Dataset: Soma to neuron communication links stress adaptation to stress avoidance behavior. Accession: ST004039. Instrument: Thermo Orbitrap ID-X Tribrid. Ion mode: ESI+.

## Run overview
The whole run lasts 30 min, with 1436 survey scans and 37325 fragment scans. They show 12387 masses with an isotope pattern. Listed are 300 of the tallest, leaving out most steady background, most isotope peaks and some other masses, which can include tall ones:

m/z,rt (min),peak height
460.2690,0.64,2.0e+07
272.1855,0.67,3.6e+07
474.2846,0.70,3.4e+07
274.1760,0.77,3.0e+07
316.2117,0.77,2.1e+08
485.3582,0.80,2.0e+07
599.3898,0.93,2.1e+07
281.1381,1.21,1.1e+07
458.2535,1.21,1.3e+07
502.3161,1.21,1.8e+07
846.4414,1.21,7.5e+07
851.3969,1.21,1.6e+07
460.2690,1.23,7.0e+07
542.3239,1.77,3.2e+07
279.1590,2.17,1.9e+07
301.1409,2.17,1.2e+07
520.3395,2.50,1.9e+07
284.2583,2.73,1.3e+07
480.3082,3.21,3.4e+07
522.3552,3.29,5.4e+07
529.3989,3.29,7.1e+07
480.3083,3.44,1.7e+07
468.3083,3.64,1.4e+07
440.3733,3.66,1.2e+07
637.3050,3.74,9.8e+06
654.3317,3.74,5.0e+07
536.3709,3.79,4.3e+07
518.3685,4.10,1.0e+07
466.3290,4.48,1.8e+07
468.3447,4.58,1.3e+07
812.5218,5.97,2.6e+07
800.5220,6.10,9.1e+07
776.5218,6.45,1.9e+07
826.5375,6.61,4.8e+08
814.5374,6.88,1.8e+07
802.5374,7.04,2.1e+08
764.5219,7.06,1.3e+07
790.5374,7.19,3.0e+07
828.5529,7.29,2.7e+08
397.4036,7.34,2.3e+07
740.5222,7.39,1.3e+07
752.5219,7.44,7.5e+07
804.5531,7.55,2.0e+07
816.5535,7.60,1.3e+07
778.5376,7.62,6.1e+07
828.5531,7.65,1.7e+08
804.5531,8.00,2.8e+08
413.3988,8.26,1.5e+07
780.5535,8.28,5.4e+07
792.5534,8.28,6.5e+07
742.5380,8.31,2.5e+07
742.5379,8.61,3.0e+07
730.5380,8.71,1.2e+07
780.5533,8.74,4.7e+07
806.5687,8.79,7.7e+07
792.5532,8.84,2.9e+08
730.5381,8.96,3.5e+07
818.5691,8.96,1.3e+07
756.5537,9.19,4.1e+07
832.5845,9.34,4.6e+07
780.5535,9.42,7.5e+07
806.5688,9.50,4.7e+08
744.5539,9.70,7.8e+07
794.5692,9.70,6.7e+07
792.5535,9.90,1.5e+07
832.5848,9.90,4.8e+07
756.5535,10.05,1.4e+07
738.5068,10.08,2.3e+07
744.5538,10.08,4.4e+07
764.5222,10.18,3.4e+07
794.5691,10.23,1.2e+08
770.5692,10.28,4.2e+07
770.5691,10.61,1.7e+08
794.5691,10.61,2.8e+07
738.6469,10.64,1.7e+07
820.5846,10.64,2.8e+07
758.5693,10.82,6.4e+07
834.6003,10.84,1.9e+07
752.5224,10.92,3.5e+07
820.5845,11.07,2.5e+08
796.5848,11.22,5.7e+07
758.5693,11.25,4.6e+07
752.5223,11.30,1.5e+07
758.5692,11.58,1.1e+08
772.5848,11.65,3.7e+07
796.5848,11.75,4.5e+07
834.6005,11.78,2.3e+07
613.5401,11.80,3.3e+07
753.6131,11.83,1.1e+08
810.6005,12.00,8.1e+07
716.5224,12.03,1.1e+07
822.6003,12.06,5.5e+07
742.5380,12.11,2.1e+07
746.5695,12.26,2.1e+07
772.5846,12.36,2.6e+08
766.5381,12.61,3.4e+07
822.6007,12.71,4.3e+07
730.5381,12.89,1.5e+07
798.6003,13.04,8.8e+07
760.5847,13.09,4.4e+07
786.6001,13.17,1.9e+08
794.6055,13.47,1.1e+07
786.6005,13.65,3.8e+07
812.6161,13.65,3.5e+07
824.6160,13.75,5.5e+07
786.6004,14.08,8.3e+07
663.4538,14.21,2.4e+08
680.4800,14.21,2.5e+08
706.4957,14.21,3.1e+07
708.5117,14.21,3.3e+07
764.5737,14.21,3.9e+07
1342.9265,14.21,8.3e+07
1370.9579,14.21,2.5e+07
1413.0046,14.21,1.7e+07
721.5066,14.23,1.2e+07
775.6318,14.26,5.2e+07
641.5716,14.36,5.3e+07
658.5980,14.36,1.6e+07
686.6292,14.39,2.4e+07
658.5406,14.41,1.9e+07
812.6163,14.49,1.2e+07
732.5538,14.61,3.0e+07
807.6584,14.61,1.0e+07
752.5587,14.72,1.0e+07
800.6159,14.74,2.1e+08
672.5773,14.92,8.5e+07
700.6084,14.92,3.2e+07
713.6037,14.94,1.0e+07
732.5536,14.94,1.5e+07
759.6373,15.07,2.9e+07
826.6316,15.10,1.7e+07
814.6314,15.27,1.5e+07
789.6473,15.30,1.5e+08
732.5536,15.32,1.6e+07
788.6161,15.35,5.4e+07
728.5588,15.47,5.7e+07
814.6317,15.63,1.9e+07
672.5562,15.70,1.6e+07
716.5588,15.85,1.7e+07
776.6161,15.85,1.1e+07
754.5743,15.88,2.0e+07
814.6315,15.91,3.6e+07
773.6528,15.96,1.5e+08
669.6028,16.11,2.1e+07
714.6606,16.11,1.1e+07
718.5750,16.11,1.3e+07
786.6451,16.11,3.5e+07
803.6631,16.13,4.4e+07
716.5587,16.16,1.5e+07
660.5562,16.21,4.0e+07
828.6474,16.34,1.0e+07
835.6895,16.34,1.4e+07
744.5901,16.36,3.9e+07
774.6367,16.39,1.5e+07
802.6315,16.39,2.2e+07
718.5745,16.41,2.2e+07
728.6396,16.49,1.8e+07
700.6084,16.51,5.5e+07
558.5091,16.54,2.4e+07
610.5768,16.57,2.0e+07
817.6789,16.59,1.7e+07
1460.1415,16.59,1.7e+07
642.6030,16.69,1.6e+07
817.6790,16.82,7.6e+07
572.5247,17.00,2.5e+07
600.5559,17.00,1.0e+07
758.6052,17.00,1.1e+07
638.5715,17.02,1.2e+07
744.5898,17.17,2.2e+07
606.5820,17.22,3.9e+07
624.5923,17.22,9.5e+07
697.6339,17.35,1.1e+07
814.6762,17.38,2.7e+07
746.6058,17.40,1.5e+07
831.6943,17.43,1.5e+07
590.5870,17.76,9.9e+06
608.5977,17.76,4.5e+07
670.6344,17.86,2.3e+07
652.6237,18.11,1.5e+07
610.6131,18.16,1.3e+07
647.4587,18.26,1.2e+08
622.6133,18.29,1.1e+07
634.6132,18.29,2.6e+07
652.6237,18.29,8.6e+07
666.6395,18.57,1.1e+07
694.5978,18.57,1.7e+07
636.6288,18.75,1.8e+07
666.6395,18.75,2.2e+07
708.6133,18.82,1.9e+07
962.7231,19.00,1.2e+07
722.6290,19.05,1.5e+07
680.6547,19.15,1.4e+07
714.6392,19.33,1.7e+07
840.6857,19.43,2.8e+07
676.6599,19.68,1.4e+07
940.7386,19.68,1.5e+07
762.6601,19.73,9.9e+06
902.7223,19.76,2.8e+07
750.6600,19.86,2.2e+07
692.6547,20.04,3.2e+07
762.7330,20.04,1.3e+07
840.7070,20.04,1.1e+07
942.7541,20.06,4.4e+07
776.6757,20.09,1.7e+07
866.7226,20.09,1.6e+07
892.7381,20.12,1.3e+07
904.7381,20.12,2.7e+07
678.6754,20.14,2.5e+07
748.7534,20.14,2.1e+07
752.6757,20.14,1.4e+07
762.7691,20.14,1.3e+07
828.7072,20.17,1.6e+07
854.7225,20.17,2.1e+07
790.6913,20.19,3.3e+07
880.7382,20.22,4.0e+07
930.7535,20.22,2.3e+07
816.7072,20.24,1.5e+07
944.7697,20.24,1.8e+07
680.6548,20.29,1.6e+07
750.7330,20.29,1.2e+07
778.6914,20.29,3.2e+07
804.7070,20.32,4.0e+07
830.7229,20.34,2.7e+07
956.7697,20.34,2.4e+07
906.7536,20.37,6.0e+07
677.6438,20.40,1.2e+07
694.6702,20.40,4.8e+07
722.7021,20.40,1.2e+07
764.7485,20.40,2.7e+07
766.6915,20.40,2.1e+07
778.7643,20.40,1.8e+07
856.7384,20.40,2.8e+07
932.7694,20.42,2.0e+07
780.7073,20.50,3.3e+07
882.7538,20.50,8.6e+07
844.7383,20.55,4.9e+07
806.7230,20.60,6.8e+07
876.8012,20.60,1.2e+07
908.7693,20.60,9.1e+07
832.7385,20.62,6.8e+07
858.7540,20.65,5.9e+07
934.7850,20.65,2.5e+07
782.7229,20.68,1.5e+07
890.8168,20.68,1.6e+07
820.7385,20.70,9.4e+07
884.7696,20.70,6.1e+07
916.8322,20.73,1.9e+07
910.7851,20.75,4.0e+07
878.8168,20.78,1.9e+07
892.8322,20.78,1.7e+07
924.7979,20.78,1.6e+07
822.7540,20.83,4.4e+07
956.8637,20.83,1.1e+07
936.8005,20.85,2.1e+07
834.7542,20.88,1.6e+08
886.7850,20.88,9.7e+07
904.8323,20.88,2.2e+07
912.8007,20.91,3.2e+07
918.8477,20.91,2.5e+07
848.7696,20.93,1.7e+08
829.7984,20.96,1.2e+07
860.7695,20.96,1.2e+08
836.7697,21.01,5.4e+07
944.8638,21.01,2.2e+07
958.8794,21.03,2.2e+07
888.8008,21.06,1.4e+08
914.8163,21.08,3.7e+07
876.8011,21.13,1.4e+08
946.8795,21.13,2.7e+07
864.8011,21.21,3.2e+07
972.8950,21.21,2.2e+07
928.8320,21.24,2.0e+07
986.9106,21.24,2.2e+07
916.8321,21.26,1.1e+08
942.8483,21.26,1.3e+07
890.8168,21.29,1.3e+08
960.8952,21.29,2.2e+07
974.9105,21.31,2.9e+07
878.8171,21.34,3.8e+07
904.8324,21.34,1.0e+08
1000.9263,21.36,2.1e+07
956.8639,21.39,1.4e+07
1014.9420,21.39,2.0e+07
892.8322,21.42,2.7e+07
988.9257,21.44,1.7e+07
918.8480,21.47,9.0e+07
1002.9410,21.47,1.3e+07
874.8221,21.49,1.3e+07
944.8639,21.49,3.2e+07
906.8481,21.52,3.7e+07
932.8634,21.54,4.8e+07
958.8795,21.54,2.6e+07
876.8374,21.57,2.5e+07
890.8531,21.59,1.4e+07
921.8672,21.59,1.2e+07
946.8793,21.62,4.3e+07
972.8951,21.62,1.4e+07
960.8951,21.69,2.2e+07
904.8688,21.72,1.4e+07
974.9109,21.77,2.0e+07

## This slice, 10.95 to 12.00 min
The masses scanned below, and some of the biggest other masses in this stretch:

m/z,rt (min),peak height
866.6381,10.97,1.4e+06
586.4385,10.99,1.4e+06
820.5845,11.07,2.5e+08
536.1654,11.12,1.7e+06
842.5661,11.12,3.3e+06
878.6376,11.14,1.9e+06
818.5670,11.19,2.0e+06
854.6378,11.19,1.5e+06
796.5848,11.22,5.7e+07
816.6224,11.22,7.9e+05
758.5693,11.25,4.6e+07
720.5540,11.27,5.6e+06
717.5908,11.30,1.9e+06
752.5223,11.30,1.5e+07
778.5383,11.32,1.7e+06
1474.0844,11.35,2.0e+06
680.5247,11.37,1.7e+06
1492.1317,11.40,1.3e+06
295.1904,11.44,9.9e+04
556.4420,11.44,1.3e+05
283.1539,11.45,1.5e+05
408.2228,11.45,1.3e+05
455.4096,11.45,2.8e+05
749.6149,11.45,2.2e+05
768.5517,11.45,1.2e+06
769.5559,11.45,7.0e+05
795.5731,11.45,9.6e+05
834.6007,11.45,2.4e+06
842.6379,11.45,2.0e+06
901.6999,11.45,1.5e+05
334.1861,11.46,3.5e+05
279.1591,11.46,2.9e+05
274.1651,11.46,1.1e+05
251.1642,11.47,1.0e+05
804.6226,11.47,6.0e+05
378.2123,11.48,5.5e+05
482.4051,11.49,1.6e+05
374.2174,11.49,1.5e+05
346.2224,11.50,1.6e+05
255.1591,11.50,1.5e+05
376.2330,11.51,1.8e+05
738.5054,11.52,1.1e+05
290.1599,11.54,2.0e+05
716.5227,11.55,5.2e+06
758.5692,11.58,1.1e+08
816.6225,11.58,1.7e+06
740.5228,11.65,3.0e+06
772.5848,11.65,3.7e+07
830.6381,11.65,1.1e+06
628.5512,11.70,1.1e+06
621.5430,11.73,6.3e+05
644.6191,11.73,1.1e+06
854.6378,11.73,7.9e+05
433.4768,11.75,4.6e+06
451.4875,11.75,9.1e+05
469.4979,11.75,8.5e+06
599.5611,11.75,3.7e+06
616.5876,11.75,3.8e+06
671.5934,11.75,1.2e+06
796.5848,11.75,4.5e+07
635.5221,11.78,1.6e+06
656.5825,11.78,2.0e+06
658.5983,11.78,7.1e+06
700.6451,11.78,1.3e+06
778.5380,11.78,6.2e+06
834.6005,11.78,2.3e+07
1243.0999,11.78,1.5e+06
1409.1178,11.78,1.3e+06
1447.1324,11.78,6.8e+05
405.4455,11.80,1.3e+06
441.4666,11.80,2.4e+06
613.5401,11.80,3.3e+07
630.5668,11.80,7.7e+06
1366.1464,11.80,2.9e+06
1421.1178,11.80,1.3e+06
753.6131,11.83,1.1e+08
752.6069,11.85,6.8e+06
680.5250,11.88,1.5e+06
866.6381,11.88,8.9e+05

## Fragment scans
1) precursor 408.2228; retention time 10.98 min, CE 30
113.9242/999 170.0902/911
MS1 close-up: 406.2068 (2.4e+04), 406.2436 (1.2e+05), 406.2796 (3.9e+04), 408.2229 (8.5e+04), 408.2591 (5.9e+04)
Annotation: Tentative composition C18H34NO9+. This ion alone may not settle the call. Some main peaks are unassigned, so the spectrum may be mixed.

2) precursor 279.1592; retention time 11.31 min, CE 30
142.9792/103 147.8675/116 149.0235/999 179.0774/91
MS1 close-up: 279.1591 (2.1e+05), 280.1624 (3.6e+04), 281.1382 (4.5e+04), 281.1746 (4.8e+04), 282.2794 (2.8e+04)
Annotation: Tentative composition C16H23O4+. Likely class: Benzene and substituted derivatives.
Peak assignments: 149.0235 C8H5O3+ loss of C8H18O
Structure candidates for C16H22O4 [M+H]+, most likely first: Dibutyl phthalate, CCCCOC(=O)c1ccccc1C(=O)OCCCC (0.26); Diisobutyl phthalate, CC(C)COC(=O)c1ccccc1C(=O)OCC(C)C (0.04); Octyl hydrogen phthalate, CCCCCCCCOC(=O)c1ccccc1C(=O)O (0.04); something else (0.66)

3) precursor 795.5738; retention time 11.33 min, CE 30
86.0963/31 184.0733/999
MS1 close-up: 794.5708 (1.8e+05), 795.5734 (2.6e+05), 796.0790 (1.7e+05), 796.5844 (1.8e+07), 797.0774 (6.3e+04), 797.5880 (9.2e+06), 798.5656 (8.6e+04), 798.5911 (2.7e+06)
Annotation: Tentative composition C45H81NO8P+.

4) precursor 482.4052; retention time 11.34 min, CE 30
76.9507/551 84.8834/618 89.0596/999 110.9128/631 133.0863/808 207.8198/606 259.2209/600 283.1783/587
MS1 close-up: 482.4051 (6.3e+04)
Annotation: The ion is C25H56NO7+. A better scan would help confirm this. Some main peaks are unassigned, so the spectrum may be mixed.

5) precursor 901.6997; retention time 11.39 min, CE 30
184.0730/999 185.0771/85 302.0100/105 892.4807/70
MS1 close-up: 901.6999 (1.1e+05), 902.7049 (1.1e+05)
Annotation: A weak lead: PC 42:3;O, C50H94NO9P, [M+NH4]+.
Peak assignments: 184.0730 C5H15NO4P+

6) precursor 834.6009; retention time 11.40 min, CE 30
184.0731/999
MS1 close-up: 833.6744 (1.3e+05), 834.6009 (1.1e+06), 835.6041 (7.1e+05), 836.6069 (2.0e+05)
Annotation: Ion C48H85NO8P+, likely [M+H]+ of C48H84NO8P; structure open. Likely class: Glycerophospholipids.
Peak assignments: 184.0731 C5H15NO4P+

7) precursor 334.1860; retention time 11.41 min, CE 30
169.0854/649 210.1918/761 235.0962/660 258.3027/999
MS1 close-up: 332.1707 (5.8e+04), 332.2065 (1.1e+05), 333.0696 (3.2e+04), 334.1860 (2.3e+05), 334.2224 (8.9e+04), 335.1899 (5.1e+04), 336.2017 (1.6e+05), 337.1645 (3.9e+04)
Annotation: Tentative composition C15H28NO7+. A better scan would help confirm this. Some main peaks are unassigned, so the spectrum may be mixed.

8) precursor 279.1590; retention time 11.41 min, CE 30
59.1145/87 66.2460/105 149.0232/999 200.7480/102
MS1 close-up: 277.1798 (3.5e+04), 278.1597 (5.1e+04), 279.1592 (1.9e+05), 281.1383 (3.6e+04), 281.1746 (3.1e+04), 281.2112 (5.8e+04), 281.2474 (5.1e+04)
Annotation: [M+H]+ of C16H22O4; a weak lead is Dibutyl phthalate, CCCCOC(=O)c1ccccc1C(=O)OCCCC or something close to it. Likely class: Benzene and substituted derivatives. A better scan would help confirm this.
Peak assignments: 149.0232 C8H5O3+ loss of C8H18O
Structure candidates for C16H22O4 [M+H]+, most likely first: Dibutyl phthalate, CCCCOC(=O)c1ccccc1C(=O)OCCCC (0.29); Diisobutyl phthalate, CC(C)COC(=O)c1ccccc1C(=O)OCC(C)C (0.09); Octyl hydrogen phthalate, CCCCCCCCOC(=O)c1ccccc1C(=O)O (0.06); something else (0.56)

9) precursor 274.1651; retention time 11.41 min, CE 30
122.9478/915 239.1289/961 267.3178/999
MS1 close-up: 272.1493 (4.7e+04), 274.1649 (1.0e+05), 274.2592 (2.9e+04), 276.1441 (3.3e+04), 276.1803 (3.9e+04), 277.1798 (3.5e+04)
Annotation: The ion is C13H24NO5+. A better scan would help confirm this.

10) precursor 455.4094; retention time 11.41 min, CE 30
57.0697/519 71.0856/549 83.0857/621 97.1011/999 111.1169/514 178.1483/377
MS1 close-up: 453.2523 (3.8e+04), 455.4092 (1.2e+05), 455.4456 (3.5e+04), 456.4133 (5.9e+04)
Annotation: The ion is C28H55O4+. A better scan would help confirm this.
Peak assignments: 57.0697 C4H9+; 71.0856 C5H11+; 83.0857 C6H11+; 97.1011 C7H13+; 111.1169 C8H15+
Structure candidates for C28H54O4 [M+H]+, most likely first: 2-ethylhexyl 12-acetyloxyoctadecanoate, CCCCCCC(CCCCCCCCCCC(=O)OCC(CC)CCCC)OC(C)=O (0.10); dibutyl 7-ethyloctadecanedioate, CCCCOC(=O)CCCCCCCCCCC(CC)CCCCCC(=O)OCCCC (0.04); something else (0.86)

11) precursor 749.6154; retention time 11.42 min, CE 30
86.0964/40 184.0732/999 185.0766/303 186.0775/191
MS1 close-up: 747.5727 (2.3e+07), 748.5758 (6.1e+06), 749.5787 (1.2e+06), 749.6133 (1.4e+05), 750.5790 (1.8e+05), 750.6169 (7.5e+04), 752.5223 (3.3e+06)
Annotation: Formula candidates: C41H86N2O7P+ 0.25. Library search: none. The spectrum may be mixed.

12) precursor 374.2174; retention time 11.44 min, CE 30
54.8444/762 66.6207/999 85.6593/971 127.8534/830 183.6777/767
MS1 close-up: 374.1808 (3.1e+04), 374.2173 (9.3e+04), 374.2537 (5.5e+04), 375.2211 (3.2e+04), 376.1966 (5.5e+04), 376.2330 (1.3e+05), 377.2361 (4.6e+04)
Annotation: Tentative composition C18H32NO7+. A better scan would help confirm this. Some main peaks are unassigned, so the spectrum may be mixed.

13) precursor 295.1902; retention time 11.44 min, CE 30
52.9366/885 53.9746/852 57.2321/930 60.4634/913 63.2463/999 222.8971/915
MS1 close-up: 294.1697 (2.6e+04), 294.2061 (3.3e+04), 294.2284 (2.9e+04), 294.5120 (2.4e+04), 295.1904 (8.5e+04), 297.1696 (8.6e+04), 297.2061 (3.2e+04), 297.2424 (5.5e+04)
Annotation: Tentative composition C17H27O4+. A better scan would help confirm this. Some main peaks are unassigned, so the spectrum may be mixed.

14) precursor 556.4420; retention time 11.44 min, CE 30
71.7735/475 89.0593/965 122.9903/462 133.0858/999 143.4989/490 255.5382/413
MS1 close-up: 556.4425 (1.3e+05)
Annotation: Tentative composition C28H62NO9+.
Peak assignments: 89.0593 C4H9O2+; 133.0858 C6H13O3+
Structure candidates for C28H58O9 [M+NH4]+, most likely first: Octaethylene glycol monododecyl ether, CCCCCCCCCCCCOCCOCCOCCOCCOCCOCCOCCOCCO (0.43); something else (0.57)

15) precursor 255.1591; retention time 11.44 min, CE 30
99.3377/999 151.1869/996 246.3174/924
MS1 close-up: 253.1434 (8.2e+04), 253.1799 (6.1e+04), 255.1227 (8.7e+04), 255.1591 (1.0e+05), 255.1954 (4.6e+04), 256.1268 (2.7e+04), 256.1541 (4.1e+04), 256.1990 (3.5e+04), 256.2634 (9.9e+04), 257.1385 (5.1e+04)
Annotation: Tentative composition C14H23O4+. This ion alone may not settle the call. Some main peaks are unassigned, so the spectrum may be mixed. The spectrum may be mixed.

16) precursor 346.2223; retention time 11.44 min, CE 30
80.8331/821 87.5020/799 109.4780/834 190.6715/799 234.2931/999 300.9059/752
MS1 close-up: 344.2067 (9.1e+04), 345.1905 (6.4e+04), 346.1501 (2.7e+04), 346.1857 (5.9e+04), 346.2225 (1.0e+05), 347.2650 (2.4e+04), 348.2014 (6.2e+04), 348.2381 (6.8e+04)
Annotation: Tentative composition C17H32NO6+. A better scan would help confirm this. Some main peaks are unassigned, so the spectrum may be mixed.

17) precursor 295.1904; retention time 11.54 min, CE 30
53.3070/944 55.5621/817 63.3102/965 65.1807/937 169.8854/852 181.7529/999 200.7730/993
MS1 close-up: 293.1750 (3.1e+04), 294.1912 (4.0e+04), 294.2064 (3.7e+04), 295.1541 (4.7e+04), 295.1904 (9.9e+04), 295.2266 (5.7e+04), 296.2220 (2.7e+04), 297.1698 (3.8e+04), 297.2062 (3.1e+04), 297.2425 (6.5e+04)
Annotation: Tentative composition C17H27O4+. A better scan would help confirm this. Some main peaks are unassigned, so the spectrum may be mixed. The spectrum may be mixed.

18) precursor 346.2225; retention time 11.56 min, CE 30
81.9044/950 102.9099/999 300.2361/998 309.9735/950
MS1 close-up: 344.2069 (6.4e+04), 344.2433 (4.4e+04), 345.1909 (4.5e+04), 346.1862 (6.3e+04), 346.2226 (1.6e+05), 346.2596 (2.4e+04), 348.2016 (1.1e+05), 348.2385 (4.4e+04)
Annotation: Tentative composition C17H32NO6+. A better scan would help confirm this. Some main peaks are unassigned, so the spectrum may be mixed.

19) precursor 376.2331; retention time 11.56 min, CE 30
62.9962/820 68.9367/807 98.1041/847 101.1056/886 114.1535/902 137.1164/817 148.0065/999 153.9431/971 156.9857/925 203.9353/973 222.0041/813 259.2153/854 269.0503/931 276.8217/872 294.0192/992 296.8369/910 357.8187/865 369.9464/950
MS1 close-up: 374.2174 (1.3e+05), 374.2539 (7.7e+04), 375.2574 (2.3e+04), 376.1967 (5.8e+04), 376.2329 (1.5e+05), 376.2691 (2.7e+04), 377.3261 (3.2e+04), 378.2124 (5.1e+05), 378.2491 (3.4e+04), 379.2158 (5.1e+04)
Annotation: Tentative composition C18H34NO7+. A better scan would help confirm this. Some main peaks are unassigned, so the spectrum may be mixed.

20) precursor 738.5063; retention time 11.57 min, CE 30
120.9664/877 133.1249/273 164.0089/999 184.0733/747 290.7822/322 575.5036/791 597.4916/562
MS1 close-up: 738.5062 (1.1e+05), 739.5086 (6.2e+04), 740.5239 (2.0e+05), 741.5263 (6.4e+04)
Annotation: Tentative composition C39H74NNaO8P+. Likely class: Glycerophospholipids. A better scan would help confirm this.
Peak assignments: 164.0089 C2H8NNaO4P+; 575.5036 C37H67O4+ loss of C2H7NNaO4P

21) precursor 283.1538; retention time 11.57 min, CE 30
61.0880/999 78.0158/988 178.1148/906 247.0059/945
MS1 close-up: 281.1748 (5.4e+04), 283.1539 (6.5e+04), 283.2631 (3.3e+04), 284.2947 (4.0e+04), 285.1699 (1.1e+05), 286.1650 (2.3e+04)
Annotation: Tentative composition C15H23O5+. This ion alone may not settle the call. Some main peaks are unassigned, so the spectrum may be mixed.

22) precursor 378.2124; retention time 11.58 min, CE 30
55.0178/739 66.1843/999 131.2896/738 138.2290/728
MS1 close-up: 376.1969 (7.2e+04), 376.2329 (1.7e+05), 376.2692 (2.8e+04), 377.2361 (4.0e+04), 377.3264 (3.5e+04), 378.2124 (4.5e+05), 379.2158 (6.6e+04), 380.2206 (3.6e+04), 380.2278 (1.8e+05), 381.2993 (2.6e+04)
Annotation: Tentative composition C17H32NO8+. A better scan would help confirm this. Some main peaks are unassigned, so the spectrum may be mixed.

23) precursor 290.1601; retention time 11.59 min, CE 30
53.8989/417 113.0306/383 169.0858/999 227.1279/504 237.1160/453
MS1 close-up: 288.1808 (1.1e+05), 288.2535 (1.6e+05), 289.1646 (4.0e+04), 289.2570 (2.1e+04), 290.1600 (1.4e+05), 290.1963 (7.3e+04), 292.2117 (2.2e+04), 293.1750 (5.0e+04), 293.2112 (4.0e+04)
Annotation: Tentative composition C13H24NO6+. A better scan would help confirm this.
Peak assignments: 169.0858 C9H13O3+ loss of C4H11NO3; 227.1279 C12H19O4+ loss of CH5NO2
Structure candidates for C13H23NO6 [M+H]+, most likely first: diethyl 2-[(2S)-4-methyl-1-nitropentan-2-yl]propanedioate, CCOC(=O)C(C(=O)OCC)C(CC(C)C)C[N+](=O)[O-] (0.15); something else (0.85)

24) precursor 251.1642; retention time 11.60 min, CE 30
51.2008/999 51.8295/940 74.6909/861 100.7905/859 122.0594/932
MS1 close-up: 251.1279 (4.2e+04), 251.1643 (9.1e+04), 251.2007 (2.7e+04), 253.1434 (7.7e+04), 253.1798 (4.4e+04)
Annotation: Tentative composition C15H23O3+. A better scan would help confirm this. Some main peaks are unassigned, so the spectrum may be mixed.

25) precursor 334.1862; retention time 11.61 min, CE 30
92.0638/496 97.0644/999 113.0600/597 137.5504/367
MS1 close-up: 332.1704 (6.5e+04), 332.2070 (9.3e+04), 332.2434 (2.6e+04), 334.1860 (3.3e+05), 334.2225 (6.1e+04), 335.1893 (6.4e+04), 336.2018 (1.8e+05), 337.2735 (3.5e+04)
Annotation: Ion C15H28NO7+, likely [M+NH4]+ of C15H24O7; structure open. A better scan would help confirm this.
Peak assignments: 97.0644 C6H9O+; 113.0600 C6H9O2+

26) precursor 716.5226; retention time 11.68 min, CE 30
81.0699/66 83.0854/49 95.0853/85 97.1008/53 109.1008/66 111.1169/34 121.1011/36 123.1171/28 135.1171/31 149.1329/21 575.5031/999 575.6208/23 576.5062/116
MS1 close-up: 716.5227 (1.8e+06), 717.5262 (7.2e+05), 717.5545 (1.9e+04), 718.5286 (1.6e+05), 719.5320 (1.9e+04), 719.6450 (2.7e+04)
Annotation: Level 3: PE 34:2 | C39H74NO8P | [M+H]+.
Peak assignments: 81.0699 C6H9+; 83.0854 C6H11+; 95.0853 C7H11+; 97.1008 C7H13+; 109.1008 C8H13+; 575.5031 C37H67O4+ loss of C2H8NO4P

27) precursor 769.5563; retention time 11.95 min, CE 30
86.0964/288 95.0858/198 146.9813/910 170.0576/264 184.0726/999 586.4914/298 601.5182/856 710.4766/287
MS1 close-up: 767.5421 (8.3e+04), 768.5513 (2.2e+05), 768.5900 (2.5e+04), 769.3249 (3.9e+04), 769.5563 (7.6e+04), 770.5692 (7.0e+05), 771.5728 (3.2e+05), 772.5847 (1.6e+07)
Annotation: Tentative composition C41H80NNaO8P+. Likely class: Glycerophospholipids. The selected precursor is its M+1 isotope peak.

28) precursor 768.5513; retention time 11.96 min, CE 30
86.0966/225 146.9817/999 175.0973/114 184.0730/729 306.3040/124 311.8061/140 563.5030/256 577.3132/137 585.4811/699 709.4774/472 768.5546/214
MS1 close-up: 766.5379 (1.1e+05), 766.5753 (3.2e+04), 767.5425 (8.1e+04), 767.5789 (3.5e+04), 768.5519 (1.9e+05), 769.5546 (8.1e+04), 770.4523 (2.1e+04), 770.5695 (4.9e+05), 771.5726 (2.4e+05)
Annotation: Ion C41H80NNaO8P+, likely [M+Na]+ of C41H80NO8P; structure open. Likely class: Glycerophospholipids.
Peak assignments: 86.0966 C5H12N+; 146.9817 C2H5NaO4P+; 563.5030 C36H67O4+; 709.4774 C38H71NaO8P+ loss of C3H9N; 768.5546 C41H80NNaO8P+ precursor

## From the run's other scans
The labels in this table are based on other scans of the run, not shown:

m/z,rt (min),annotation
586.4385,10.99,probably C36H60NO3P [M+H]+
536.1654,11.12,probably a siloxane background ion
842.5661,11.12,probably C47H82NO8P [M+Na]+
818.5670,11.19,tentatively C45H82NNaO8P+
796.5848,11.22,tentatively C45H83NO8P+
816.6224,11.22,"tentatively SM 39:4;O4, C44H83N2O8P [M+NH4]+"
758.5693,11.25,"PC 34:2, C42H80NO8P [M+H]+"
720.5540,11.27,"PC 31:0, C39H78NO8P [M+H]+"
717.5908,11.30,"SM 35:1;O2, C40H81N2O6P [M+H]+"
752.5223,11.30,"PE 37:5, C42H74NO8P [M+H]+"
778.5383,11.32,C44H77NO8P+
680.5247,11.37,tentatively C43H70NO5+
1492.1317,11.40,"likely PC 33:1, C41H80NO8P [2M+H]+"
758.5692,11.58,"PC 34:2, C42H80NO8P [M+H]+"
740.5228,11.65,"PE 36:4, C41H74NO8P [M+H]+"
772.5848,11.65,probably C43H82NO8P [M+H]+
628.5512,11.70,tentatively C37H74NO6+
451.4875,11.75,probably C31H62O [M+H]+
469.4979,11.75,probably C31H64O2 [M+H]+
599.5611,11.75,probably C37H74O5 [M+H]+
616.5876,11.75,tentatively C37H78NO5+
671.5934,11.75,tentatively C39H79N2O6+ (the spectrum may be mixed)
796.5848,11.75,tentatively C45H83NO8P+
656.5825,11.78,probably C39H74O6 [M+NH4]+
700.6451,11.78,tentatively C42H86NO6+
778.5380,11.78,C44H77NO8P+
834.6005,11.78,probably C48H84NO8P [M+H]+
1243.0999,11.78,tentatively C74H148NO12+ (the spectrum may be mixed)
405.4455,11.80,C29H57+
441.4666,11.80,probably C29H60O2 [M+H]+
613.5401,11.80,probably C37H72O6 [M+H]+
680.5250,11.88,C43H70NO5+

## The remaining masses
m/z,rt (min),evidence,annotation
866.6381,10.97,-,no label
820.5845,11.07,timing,probably [M+H]+ of the molecule that gives 842.5661 (C47H82NO8P)
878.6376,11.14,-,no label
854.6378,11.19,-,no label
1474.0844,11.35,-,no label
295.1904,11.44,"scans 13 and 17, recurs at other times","tentatively C17H27O4+ (the spectrum may be mixed) (perhaps background, or a peak's tail)"
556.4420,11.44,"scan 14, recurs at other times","tentatively C28H62NO9+ (perhaps background, or a peak's tail)"
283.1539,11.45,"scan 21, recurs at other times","tentatively C15H23O5+ (the spectrum may be mixed) (perhaps background, or a peak's tail)"
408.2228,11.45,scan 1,tentatively C18H34NO9+ (the spectrum may be mixed)
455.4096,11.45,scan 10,probably C28H55O4+
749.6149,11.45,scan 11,no label
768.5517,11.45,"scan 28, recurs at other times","probably C41H80NO8P [M+Na]+ (perhaps background, or a peak's tail)"
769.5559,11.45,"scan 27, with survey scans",probably an isotope peak of 768.5517
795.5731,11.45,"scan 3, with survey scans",probably an isotope peak of 794.5695
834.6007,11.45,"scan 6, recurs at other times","probably C48H84NO8P [M+H]+ (perhaps background, or a peak's tail)"
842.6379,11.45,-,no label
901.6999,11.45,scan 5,"tentatively PC 42:3;O, C50H94NO9P [M+NH4]+"
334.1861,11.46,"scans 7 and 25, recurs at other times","probably C15H24O7 [M+NH4]+ (perhaps background, or a peak's tail)"
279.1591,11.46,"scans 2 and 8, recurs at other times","tentatively Dibutyl phthalate or an isomer, C16H22O4 [M+H]+, usually a lab contaminant (perhaps background, or a peak's tail)"
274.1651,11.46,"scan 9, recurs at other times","probably C13H24NO5+ (perhaps background, or a peak's tail)"
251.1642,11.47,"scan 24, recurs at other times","tentatively C15H23O3+ (the spectrum may be mixed) (perhaps background, or a peak's tail)"
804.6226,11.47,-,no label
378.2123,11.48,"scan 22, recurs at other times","tentatively C17H32NO8+ (the spectrum may be mixed) (perhaps background, or a peak's tail)"
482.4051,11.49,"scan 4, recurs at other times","probably C25H56NO7+ (the spectrum may be mixed) (perhaps background, or a peak's tail)"
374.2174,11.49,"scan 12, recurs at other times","tentatively C18H32NO7+ (the spectrum may be mixed) (perhaps background, or a peak's tail)"
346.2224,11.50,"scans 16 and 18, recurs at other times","tentatively C17H32NO6+ (the spectrum may be mixed) (perhaps background, or a peak's tail)"
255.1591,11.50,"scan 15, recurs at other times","tentatively C14H23O4+ (the spectrum may be mixed) (perhaps background, or a peak's tail)"
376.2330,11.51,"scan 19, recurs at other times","tentatively C18H34NO7+ (the spectrum may be mixed) (perhaps background, or a peak's tail)"
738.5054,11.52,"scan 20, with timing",probably [M+Na]+ of the molecule that gives 716.5227 (PE 34:2)
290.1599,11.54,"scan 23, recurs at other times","tentatively C13H24NO6+ (perhaps background, or a peak's tail)"
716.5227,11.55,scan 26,"PE 34:2, C39H74NO8P [M+H]+"
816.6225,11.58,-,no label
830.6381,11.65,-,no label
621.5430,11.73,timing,probably [M+Na]+ of the molecule that gives 599.5611 (C37H74O5)
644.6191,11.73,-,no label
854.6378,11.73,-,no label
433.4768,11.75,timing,probably [M+H-2H2O]+ of the molecule that gives 469.4979 (C31H64O2)
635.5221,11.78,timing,probably [M+Na]+ of the molecule that gives 613.5401 (C37H72O6)
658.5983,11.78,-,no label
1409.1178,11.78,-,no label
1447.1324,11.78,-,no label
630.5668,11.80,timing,probably [M+NH4]+ of the molecule that gives 613.5401 (C37H72O6)
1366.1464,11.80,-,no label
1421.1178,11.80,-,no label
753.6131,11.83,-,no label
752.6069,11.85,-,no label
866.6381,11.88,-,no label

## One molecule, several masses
- At 11.12 min, 2 masses probably come from one molecule, C47H82NO8P: 842.5661 [M+Na]+ and 820.5845 [M+H]+.
- At 11.55 min, 2 masses probably come from one molecule, PE 34:2 (C39H74NO8P): 716.5227 [M+H]+ and 738.5054 [M+Na]+.
- At 11.75 min, 2 masses probably come from one molecule, C31H64O2: 469.4979 [M+H]+ and 433.4768 [M+H-2H2O]+.
- At 11.75 min, 2 masses probably come from one molecule, C37H74O5: 599.5611 [M+H]+ and 621.5430 [M+Na]+.
- At 11.80 min, 3 masses probably come from one molecule, C37H72O6: 613.5401 [M+H]+, 635.5221 [M+Na]+ and 630.5668 [M+NH4]+.